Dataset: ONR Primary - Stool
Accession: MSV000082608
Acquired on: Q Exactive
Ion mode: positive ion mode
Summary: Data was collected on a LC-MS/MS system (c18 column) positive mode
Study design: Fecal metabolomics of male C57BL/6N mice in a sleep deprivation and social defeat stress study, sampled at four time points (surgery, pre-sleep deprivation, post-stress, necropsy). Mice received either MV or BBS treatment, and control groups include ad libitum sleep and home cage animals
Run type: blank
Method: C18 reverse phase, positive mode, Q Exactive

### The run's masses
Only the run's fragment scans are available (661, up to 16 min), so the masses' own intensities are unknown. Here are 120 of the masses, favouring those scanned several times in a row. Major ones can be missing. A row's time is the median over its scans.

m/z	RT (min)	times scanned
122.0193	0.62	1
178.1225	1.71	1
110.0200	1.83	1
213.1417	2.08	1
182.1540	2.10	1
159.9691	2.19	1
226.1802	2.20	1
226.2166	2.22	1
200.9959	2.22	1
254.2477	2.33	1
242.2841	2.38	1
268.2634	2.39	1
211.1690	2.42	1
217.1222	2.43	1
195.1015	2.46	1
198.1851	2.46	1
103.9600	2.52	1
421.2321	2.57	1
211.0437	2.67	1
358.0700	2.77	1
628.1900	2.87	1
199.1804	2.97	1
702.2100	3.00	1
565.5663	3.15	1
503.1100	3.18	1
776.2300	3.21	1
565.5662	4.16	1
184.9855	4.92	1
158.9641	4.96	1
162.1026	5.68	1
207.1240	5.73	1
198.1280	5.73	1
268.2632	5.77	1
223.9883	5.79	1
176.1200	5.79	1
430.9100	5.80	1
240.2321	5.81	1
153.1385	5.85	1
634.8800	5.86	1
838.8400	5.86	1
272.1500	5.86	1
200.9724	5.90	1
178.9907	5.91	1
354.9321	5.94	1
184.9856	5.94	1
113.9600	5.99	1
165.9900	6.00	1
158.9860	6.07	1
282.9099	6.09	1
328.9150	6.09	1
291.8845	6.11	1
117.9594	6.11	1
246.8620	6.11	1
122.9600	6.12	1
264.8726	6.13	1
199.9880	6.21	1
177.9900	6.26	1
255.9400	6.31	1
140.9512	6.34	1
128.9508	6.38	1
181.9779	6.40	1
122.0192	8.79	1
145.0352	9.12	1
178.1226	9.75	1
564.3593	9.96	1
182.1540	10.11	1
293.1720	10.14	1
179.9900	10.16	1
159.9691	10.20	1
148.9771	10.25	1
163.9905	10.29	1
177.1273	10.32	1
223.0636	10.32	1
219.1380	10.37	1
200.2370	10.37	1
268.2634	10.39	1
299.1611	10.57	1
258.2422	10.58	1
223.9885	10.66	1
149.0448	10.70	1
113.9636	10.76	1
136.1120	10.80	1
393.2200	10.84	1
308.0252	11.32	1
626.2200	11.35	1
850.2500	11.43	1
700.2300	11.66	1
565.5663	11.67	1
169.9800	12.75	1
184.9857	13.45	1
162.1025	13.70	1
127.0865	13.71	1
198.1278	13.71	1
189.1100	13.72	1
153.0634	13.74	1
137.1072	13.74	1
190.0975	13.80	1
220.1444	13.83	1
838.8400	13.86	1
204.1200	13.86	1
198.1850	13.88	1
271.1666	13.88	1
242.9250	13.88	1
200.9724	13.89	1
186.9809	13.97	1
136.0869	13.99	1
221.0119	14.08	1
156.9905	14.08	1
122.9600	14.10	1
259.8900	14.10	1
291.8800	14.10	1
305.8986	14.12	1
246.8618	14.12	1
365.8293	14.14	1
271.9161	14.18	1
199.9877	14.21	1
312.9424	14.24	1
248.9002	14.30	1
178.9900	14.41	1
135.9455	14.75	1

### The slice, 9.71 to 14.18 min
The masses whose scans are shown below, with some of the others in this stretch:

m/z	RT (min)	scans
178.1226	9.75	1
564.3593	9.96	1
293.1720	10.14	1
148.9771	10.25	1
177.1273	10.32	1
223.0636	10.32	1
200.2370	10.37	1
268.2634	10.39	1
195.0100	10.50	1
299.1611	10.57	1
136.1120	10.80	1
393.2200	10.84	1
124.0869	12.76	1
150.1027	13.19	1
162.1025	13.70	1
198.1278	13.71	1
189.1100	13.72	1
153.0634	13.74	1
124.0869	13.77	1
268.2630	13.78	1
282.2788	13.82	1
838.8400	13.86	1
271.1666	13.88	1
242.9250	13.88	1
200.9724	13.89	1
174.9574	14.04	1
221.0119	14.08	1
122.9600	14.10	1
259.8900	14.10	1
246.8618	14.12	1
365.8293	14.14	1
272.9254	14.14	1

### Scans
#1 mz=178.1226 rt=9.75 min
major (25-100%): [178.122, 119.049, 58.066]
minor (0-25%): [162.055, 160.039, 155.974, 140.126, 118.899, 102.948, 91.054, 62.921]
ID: Composition C11H16NO+; not identified further.
Structure candidates for C11H16NO [M]+, most likely first:
  (3-formylphenyl)methyl-trimethylazanium, C[N+](C)(C)Cc1cccc(C=O)c1: 0.17
  (2-formylphenyl)methyl-trimethylazanium, C[N+](C)(C)Cc1ccccc1C=O: 0.17
  trimethyl(phenacyl)azanium, C[N+](C)(C)CC(=O)c1ccccc1: 0.16
  (4-formylphenyl)methyl-trimethylazanium, C[N+](C)(C)Cc1ccc(C=O)cc1: 0.04
  other: 0.46
Peak assignments:
  178.122 C11H16NO+ (precursor)
  119.049 C8H7O+ (C3H9N lost)
  91.054 C7H7+ (C4H9NO lost)
  58.066 C3H8N+ (C8H8O lost)

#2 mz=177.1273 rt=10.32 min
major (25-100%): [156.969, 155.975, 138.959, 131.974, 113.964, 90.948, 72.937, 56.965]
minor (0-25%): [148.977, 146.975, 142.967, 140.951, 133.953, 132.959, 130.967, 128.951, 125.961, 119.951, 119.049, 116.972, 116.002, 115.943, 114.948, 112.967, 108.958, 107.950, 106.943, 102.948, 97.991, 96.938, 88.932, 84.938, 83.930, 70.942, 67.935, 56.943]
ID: Tentative composition C12H17O+. Some main peaks are unassigned, so the spectrum may be mixed.

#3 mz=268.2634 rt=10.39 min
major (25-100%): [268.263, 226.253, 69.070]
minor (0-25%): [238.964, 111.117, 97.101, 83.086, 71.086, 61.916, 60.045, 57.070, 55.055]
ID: Composition C17H34NO+; not identified further.
Peak assignments:
  268.263 C17H34NO+ (precursor)
  226.253 C15H32N+ (C2H2O lost)
  111.117 C8H15+ (C9H19NO lost)
  97.101 C7H13+ (C10H21NO lost)
  83.086 C6H11+ (C11H23NO lost)
  71.086 C5H11+ (C12H23NO lost)
  69.070 C5H9+ (C12H25NO lost)
  60.045 C2H6NO+
  57.070 C4H9+
  55.055 C4H7+

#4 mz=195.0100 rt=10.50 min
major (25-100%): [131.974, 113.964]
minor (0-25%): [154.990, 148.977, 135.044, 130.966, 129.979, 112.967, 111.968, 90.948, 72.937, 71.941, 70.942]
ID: Reads as inorganic or metal-containing ion.

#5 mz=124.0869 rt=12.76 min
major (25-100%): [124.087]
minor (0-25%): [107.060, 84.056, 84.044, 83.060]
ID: Composition C6H10N3+; not identified further.
Peak assignments:
  124.087 C6H10N3+ (precursor)
  107.060 C6H7N2+ (NH3 lost)
  84.056 C3H6N3+ (C3H4 lost)
  83.060 C4H7N2+ (C2H3N lost)

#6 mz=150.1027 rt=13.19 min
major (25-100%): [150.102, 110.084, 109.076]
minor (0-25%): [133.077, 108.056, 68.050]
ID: Composition C8H12N3+; not identified further.
Peak assignments:
  150.102 C8H12N3+ (precursor)
  133.077 C8H9N2+ (NH3 lost)
  109.076 C6H9N2+ (C2H3N lost)
  108.056 C5H6N3+ (C3H6 lost)
  68.050 C4H6N+ (C4H6N2 lost)

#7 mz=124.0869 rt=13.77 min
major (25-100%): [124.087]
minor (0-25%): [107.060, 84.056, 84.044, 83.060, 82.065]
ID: Composition C6H10N3+; not identified further. Likely class: Diazines.
Peak assignments:
  124.087 C6H10N3+ (precursor)
  107.060 C6H7N2+ (NH3 lost)
  84.056 C3H6N3+ (C3H4 lost)
  83.060 C4H7N2+ (C2H3N lost)
  82.065 C5H8N+ (CH2N2 lost)

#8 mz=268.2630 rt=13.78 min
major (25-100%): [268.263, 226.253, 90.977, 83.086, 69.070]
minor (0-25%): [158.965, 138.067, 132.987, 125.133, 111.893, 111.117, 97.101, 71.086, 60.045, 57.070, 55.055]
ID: Tentative composition C17H34NO+.
Peak assignments:
  268.263 C17H34NO+ (precursor)
  226.253 C15H32N+ (C2H2O lost)
  125.133 C9H17+ (C8H17NO lost)
  111.117 C8H15+ (C9H19NO lost)
  97.101 C7H13+ (C10H21NO lost)
  83.086 C6H11+ (C11H23NO lost)
  71.086 C5H11+ (C12H23NO lost)
  69.070 C5H9+ (C12H25NO lost)
  60.045 C2H6NO+
  57.070 C4H9+
  55.055 C4H7+

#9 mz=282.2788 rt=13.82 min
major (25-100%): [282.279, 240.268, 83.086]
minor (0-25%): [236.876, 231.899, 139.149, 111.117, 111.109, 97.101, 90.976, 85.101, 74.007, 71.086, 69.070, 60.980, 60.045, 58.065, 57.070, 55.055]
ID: Composition C18H36NO+; not identified further.
Peak assignments:
  282.279 C18H36NO+ (precursor)
  240.268 C16H34N+ (C2H2O lost)
  111.117 C8H15+ (C10H21NO lost)
  97.101 C7H13+ (C11H23NO lost)
  85.101 C6H13+ (C12H23NO lost)
  83.086 C6H11+ (C12H25NO lost)
  71.086 C5H11+
  69.070 C5H9+
  60.045 C2H6NO+
  58.065 C3H8N+
  57.070 C4H9+
  55.055 C4H7+

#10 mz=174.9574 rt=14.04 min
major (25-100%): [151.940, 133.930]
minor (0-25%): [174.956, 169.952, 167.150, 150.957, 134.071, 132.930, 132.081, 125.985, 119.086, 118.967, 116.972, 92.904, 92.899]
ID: Reads as inorganic or metal-containing ion.

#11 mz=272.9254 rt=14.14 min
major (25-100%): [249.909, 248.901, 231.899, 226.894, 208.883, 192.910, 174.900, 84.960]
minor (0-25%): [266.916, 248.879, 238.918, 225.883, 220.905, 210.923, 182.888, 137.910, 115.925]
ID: Reads as inorganic or metal-containing ion.

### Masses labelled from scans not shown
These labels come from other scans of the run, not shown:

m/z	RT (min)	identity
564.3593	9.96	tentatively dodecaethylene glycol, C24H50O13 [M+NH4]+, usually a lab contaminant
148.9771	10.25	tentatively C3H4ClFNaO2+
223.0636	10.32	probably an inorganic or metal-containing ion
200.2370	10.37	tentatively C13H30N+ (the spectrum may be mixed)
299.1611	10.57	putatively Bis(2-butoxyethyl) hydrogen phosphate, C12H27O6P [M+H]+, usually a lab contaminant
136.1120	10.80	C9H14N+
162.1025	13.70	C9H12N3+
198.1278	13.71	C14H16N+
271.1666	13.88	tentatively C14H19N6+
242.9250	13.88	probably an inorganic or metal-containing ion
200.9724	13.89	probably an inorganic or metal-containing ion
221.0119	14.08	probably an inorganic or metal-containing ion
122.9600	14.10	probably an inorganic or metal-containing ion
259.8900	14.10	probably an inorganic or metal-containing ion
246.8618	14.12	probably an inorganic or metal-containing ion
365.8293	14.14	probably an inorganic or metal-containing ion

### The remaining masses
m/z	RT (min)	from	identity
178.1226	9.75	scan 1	C11H16NO+
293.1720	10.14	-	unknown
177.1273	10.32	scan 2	tentatively C12H17O+ (the spectrum may be mixed)
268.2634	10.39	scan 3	C17H34NO+
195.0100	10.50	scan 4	probably an inorganic or metal-containing ion
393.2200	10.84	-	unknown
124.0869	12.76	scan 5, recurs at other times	C6H10N3+ (perhaps background, or a peak's tail)
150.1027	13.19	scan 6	C8H12N3+
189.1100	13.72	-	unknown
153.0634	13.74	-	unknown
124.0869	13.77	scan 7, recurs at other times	C6H10N3+ (perhaps background, or a peak's tail)
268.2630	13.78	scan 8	tentatively C17H34NO+
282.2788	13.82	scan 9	C18H36NO+
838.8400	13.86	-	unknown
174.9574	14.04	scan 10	probably an inorganic or metal-containing ion
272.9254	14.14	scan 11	probably an inorganic or metal-containing ion